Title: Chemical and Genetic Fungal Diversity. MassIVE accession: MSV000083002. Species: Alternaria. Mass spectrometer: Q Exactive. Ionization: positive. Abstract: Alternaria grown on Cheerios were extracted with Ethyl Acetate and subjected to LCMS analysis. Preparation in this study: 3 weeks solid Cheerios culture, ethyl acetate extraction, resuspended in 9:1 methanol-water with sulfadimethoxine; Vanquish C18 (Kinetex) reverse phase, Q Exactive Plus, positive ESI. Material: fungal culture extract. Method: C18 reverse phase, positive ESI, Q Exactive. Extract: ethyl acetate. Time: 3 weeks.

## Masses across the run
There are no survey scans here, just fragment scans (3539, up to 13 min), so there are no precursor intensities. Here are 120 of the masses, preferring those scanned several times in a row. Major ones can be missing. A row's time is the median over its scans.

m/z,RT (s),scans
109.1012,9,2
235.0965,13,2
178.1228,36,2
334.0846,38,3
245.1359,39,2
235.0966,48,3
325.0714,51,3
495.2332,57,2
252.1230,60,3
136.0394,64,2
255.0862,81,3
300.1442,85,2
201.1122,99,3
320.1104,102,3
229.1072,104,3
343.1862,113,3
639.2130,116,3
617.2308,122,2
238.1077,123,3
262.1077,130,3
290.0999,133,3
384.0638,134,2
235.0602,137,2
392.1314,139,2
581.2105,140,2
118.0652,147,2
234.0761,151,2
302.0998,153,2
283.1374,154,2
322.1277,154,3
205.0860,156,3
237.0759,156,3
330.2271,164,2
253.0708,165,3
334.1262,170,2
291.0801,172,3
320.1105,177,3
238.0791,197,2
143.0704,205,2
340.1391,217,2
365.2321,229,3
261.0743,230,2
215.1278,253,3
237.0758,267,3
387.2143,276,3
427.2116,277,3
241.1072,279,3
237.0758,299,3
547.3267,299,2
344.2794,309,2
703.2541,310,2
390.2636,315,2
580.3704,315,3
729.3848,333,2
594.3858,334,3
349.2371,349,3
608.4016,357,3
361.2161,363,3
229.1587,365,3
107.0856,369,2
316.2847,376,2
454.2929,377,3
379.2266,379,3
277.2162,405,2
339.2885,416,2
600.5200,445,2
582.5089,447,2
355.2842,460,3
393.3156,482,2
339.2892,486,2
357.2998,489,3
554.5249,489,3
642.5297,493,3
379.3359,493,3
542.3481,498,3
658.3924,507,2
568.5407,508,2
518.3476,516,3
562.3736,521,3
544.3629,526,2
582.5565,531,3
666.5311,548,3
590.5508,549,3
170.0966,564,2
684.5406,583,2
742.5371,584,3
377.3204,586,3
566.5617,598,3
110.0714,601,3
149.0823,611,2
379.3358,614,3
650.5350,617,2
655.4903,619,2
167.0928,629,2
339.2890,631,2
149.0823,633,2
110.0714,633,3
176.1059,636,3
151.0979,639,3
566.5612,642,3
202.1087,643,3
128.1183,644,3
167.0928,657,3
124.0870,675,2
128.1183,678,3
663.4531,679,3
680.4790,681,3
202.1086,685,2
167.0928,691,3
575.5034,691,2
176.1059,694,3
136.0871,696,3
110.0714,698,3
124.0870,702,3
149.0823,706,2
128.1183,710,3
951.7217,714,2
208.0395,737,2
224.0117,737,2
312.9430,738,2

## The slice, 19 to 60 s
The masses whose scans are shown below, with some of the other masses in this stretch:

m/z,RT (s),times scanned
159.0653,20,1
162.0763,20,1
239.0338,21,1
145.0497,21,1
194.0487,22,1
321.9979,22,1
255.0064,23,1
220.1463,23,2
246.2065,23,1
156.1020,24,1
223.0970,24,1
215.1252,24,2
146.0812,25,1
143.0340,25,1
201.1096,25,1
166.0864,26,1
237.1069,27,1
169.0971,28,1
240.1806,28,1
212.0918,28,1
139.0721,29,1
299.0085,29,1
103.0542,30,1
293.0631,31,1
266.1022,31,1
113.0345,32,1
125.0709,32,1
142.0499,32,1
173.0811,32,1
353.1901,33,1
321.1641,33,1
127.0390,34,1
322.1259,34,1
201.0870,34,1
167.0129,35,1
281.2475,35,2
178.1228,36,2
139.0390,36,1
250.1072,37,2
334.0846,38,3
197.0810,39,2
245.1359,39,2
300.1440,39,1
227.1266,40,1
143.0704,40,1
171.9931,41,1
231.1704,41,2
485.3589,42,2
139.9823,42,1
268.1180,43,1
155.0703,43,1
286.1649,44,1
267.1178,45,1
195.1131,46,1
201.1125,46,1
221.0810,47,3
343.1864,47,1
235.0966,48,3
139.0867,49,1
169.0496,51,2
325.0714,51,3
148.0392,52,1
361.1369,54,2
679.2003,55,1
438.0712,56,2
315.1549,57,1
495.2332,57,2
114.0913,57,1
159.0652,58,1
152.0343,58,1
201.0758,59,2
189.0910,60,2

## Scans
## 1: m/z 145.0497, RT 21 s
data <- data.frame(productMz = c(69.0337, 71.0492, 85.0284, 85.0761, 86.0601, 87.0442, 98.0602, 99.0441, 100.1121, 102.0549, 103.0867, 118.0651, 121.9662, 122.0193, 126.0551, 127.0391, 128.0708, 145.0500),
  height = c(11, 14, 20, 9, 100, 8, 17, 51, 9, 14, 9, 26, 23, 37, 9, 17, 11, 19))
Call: Losses from the precursor: H2O to 127.0391, CH2O2 to 99.0441, C2H4O2 to 85.0284, C2H2O3 to 71.0492. The ion is C6H9O4+. Some main peaks are unassigned, so the spectrum may be mixed.

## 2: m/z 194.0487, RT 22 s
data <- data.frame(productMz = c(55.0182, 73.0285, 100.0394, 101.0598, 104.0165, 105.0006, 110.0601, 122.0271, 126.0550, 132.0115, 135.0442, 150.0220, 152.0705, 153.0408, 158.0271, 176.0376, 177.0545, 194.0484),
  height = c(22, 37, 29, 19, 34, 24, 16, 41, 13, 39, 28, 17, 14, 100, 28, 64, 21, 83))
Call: Losses from the precursor: H2O to 176.0376, 2 H2O to 158.0271. Tentative composition C6H12NO4S+.

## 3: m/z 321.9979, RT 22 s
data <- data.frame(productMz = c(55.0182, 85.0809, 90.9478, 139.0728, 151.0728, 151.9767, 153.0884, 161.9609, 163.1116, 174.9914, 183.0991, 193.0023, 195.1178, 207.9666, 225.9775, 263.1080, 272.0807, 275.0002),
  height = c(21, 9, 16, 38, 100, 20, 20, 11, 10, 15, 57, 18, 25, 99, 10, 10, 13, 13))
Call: Small ions: 55.0182 C3H3O+. No formula scored well. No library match.

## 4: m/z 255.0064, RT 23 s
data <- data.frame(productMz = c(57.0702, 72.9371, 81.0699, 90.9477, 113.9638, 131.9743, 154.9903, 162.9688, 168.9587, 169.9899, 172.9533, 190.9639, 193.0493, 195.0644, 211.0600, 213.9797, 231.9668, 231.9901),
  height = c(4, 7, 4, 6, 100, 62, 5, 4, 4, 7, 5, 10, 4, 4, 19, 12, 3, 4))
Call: Reads as iron adduct ion (FeC8H11N2O4+).

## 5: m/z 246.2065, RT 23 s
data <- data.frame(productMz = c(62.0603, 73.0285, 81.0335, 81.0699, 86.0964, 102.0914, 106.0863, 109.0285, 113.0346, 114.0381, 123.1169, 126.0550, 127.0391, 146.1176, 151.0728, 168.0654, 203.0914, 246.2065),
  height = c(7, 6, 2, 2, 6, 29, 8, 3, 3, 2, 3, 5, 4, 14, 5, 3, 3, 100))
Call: Tentative composition C13H28NO3+.
Possible structures for C13H27NO3 [M+H]+ (probability):
- 7% CC1(C)CC(O)CC(C)(C)N1CCOCCO (in silico)
- 4% CC(C)(O)CON1C(C)(C)CC(O)CC1(C)C
- 89% something else

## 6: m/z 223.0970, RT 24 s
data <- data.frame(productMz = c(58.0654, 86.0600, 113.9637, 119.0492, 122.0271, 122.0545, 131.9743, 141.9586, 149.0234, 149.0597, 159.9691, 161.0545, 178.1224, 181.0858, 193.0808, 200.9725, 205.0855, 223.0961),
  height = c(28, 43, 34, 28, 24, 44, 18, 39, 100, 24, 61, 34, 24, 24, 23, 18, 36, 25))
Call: Losses from the precursor: H2O to 205.0855, C2H2O to 181.0858. Likely formula C12H14O4 ([M+H]+, ion C12H15O4+).

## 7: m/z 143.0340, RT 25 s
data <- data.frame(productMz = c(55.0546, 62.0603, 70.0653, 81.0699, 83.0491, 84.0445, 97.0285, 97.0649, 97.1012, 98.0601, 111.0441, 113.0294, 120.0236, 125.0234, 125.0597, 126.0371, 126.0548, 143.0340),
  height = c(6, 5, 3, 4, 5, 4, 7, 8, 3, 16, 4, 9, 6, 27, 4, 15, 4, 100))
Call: Losses from the precursor: H2O to 125.0234, CH2O2 to 97.0285. Small ions: 125.0234 C6H5O3+, 111.0441 C6H7O2+, 97.0285 C5H5O2+, 83.0491 C5H7O+, 55.0546 C4H7+. No formula scored well. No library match.

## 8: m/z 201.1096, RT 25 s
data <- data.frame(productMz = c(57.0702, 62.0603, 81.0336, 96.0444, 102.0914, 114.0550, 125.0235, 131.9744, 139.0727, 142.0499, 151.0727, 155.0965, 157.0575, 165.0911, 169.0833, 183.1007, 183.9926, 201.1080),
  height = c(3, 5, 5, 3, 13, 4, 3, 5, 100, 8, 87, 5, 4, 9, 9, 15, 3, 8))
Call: Likely formula C6H12N6O2 ([M+H]+, ion C6H13N6O2+). A better scan would help confirm this.
Possible structures for C6H12N6O2 [M+H]+ (probability):
- 17% COCNc1nc(N)nc(NCO)n1
- 83% something else

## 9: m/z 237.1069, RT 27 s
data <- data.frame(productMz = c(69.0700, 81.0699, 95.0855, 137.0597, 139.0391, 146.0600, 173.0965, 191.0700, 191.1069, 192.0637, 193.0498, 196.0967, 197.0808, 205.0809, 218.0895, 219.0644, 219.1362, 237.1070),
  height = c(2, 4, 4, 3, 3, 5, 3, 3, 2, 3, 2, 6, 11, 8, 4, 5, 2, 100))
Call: Losses from the precursor: CH4O to 205.0809. Small ions: 95.0855 C7H11+, 81.0699 C6H9+, 69.0700 C5H9+. No formula scored well. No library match.

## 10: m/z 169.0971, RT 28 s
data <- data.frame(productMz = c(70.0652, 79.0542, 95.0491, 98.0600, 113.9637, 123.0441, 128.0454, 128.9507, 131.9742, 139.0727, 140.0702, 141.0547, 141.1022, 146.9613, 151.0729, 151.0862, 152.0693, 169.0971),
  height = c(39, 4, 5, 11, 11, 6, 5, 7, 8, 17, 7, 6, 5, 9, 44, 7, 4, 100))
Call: Losses from the precursor: H2O to 151.0862, CO to 141.1022. The ion is C8H13N2O2+.

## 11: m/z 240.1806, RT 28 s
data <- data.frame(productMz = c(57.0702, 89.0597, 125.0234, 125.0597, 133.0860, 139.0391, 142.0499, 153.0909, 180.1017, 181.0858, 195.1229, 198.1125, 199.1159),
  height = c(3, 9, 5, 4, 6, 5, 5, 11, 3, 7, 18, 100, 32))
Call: Losses from the precursor: C2H7N to 195.1229. Tentative composition C10H26NO5+. A better scan would help confirm this. Some main peaks are unassigned, so the spectrum may be mixed.

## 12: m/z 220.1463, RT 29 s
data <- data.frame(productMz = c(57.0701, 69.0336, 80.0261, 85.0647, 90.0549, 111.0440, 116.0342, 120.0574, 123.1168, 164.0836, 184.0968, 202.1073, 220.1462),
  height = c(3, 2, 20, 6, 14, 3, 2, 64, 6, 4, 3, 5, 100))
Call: Likely formula C11H22ClNO ([M+H]+, ion C11H23ClNO+). Likely class: Piperidines.
Possible structures for C11H22ClNO [M+H]+ (probability):
- 18% CC1(C)CC(O)CC(C)(C)N1CCCl (in silico)
- 82% something else

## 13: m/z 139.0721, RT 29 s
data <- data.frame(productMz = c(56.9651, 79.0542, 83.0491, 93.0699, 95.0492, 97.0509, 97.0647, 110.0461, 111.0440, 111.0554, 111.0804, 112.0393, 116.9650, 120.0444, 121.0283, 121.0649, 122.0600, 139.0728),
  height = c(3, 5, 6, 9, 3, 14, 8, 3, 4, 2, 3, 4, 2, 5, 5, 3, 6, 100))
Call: Tentative composition C4H7N6+. A better scan would help confirm this.

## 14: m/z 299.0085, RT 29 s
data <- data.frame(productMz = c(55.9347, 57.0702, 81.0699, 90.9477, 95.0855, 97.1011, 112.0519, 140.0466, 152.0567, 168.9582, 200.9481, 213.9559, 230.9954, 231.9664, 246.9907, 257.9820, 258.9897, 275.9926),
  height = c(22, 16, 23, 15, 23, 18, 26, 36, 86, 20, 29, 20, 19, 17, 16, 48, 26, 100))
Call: Reads as iron adduct ion (FeC10H13NO6+).

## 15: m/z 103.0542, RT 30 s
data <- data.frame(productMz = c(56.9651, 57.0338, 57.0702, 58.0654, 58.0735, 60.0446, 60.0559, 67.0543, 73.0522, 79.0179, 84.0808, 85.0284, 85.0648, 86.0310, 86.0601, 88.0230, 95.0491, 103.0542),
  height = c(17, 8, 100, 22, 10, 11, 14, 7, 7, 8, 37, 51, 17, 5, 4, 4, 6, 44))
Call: No formula scored well. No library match.

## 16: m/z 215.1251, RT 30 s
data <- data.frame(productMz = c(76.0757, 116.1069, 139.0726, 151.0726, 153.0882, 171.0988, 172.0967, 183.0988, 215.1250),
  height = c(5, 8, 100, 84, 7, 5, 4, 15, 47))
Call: Losses from the precursor: CH4O to 183.0988. [M+H]+ of C7H14N6O2; best candidate, uncertain: 2-N,4-N-bis(methoxymethyl)-1,3,5-triazine-2,4,6-triamine, COCNc1nc(N)nc(NCOC)n1. Likely class: Triazines.
Possible structures for C7H14N6O2 [M+H]+ (probability):
- 67% 2-N,4-N-bis(methoxymethyl)-1,3,5-triazine-2,4,6-triamine, COCNc1nc(N)nc(NCOC)n1
- 10% 2-N,2-N-bis(methoxymethyl)-1,3,5-triazine-2,4,6-triamine, COCN(COC)c1nc(N)nc(N)n1
- 23% something else

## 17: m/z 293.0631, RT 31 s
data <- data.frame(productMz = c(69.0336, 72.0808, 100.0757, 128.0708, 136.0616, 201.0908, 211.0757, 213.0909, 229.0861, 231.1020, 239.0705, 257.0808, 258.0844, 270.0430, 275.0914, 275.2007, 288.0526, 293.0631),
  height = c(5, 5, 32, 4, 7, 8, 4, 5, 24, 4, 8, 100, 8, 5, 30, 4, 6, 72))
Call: Small ions: 136.0616 C5H6N5+, 100.0757 C5H10NO+, 72.0808 C4H10N+, 69.0336 C4H5O+. No formula scored well. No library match.

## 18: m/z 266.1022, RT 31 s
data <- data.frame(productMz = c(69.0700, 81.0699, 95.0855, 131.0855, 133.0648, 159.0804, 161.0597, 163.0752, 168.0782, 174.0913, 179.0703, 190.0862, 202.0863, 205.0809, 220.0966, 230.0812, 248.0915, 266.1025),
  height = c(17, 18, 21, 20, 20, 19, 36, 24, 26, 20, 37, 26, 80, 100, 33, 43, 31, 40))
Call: Losses from the precursor: H2O to 248.0915, 2 H2O to 230.0812, CH2O2 to 220.0966, CH2O2 + H2O to 202.0863. The ion is C13H16NO5+.

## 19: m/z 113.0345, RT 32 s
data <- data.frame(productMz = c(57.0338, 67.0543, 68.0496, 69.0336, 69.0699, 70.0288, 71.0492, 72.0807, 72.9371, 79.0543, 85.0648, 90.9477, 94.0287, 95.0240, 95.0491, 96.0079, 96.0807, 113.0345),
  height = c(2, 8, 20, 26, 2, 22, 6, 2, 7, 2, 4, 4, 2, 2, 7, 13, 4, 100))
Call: Losses from the precursor: NH3 to 96.0079, HNCO to 70.0288. The ion is C4H5N2O2+.

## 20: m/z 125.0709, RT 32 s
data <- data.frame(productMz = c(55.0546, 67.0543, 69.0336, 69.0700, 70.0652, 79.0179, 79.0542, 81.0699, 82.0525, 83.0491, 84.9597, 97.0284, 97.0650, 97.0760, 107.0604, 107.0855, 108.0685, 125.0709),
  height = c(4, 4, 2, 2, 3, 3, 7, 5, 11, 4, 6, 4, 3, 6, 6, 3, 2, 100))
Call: Losses from the precursor: H2O to 107.0604, CO to 97.0760. Likely formula C6H8N2O ([M+H]+, ion C6H9N2O+).

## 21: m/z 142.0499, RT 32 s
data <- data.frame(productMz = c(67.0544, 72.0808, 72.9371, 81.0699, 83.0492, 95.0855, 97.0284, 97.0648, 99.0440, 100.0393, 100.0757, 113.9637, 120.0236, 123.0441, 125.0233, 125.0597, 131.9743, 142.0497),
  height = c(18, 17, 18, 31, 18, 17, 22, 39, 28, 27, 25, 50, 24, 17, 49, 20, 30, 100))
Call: Losses from the precursor: NH3 to 125.0233, C2H2O to 100.0393, HNCO to 99.0440, CH3NO to 97.0284. The ion is C6H8NO3+. A better scan would help confirm this.

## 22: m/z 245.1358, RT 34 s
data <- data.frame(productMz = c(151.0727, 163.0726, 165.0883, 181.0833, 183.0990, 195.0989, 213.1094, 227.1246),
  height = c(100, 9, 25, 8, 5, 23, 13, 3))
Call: Losses from the precursor: CH4O to 213.1094. Tentative composition C8H17N6O3+. A better scan would help confirm this.
Possible structures for C8H16N6O3 [M+H]+ (probability):
- 25% COCNc1nc(NCO)nc(NCOC)n1
- 11% COCN(COC)c1nc(N)nc(NCO)n1
- 64% something else

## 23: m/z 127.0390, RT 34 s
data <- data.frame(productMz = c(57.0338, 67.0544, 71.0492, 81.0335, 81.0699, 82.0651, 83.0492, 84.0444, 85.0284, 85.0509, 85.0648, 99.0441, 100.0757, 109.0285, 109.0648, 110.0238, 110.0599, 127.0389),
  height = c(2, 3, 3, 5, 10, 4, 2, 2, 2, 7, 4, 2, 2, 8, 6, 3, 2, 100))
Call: Losses from the precursor: H2O to 109.0285, CO to 99.0441, C2H2O to 85.0284, CH2O2 to 81.0335. Small ions: 109.0285 C6H5O2+, 99.0441 C5H7O2+, 81.0335 C5H5O+, 71.0492 C4H7O+, 67.0544 C5H7+. No formula scored well. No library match.

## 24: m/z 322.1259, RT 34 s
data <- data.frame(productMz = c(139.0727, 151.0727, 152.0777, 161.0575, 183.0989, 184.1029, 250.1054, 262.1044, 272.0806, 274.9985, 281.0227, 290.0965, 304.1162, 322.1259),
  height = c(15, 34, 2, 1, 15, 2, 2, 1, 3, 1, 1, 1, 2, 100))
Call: Tentative composition C14H21NNaO6+. This ion alone may not settle the call.

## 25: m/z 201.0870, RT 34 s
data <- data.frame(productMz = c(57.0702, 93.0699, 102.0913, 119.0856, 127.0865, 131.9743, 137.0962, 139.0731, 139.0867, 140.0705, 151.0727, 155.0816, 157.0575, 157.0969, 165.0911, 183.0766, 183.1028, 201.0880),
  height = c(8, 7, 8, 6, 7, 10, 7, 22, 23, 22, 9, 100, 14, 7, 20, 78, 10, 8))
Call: Losses from the precursor: H2O to 183.0766, CH2O2 to 155.0816. Likely formula C8H12N2O4 ([M+H]+, ion C8H13N2O4+).

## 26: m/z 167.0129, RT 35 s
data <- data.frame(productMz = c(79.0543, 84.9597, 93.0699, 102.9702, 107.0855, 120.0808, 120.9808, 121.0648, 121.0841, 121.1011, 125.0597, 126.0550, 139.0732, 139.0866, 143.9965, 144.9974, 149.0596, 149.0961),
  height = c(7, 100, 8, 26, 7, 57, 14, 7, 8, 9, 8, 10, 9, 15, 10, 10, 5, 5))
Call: Reads as calcium adduct ion (CaC5H7N2O2+). A better scan would help confirm this.

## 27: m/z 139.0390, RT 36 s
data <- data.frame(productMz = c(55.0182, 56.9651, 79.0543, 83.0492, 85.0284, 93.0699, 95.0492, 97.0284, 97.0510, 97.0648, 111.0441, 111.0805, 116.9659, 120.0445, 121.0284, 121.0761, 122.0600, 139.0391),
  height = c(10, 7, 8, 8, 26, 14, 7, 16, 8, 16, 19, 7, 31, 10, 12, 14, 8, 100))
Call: Losses from the precursor: H2O to 121.0284, CO to 111.0441, C2H2O to 97.0284, CO2 to 95.0492. The ion is C7H7O3+. A better scan would help confirm this.

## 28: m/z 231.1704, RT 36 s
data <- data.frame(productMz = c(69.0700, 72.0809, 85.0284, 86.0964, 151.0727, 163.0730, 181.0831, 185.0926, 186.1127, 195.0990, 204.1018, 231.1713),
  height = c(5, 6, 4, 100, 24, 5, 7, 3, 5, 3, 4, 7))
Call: Likely formula C11H22N2O3 ([M+H]+, ion C11H23N2O3+). Likely class: Carboxylic acids and derivatives.
Possible structures for C11H22N2O3 [M+H]+ (probability):
- 6% H-Ile-Val-OH, CCC(C)C(N)C(=O)NC(C(=O)O)C(C)C
- 4% Leucylvaline, CC(C)CC(N)C(=O)NC(C(=O)O)C(C)C
- 90% something else

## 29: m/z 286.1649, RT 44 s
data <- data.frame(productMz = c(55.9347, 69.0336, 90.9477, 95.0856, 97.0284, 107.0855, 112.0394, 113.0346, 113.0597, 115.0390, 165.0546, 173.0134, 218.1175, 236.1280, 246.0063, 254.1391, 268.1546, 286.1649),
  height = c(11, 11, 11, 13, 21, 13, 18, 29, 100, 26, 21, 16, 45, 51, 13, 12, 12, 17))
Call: Losses from the precursor: H2O to 268.1546, CH4O to 254.1391. Likely formula C14H23NO5 ([M+H]+, ion C14H24NO5+).

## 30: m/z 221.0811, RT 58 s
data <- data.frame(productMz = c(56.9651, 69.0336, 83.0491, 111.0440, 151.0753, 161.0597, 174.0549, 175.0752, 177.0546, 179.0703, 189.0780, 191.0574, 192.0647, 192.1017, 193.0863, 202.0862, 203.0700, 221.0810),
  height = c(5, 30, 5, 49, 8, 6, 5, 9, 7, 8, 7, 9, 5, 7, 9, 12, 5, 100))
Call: The ion is C12H13O4+.

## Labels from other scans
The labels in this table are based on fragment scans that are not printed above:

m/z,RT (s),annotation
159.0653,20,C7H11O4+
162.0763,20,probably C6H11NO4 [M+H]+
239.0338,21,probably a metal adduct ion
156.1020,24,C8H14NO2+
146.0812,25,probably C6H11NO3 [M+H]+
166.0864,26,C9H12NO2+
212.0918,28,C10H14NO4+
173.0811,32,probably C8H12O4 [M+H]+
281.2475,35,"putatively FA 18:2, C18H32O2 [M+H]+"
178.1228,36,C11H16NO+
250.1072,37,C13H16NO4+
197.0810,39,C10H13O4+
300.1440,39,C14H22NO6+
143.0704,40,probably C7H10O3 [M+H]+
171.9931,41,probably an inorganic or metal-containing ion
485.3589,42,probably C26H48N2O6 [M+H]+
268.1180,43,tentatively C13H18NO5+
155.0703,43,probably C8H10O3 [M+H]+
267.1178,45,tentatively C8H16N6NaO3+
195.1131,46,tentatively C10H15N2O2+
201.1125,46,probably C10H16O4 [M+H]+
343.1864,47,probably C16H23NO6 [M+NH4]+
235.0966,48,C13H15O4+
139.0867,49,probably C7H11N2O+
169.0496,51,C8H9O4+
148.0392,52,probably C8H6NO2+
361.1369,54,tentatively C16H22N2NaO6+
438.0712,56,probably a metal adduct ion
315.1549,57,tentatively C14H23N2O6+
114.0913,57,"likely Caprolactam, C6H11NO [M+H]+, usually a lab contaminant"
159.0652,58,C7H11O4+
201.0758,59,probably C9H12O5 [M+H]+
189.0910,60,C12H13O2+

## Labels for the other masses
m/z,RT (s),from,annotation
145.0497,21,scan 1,probably C6H9O4+ (the spectrum may be mixed)
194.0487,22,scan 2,tentatively C6H12NO4S+
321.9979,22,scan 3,unlabelled
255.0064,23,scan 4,probably an iron adduct ion
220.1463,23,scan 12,probably C11H22ClNO [M+H]+
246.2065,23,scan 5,tentatively C13H28NO3+
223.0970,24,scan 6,probably C12H14O4 [M+H]+
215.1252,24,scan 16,"tentatively 2-N,4-N-bis(methoxymethyl)-1,3,5-triazine-2,4,6-triamine, C7H14N6O2 [M+H]+, usually a lab contaminant"
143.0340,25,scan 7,unlabelled
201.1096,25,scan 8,probably C6H12N6O2 [M+H]+
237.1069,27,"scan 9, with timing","probably [M+Na]+ of the molecule that gives 215.1252 (C7H14N6O2), usually a lab contaminant"
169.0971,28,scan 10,probably C8H13N2O2+
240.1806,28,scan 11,tentatively C10H26NO5+ (the spectrum may be mixed)
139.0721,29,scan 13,tentatively C4H7N6+
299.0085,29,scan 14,probably an iron adduct ion
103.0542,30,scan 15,unlabelled
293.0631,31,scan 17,unlabelled
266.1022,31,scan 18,C13H16NO5+
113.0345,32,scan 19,probably C4H5N2O2+
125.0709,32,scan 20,probably C6H8N2O [M+H]+
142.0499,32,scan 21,probably C6H8NO3+
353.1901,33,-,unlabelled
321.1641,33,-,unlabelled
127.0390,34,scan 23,unlabelled
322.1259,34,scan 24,tentatively C14H21NNaO6+
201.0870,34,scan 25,probably C8H12N2O4 [M+H]+
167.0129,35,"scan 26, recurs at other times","probably a calcium adduct ion (perhaps background, or a peak's tail)"
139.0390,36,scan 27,probably C7H7O3+
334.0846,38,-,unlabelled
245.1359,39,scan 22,tentatively C8H17N6O3+
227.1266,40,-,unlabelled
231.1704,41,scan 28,probably C11H22N2O3 [M+H]+
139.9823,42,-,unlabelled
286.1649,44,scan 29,probably C14H23NO5 [M+H]+
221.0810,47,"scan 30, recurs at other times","C12H13O4+ (perhaps background, or a peak's tail)"
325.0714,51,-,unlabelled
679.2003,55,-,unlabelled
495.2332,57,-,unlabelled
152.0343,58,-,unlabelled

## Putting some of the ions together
- At 24 s, 2 masses probably come from one molecule, tentatively 2-N,4-N-bis(methoxymethyl)-1,3,5-triazine-2,4,6-triamine (C7H14N6O2), usually a lab contaminant: 215.1252 [M+H]+ and 237.1069 [M+Na]+.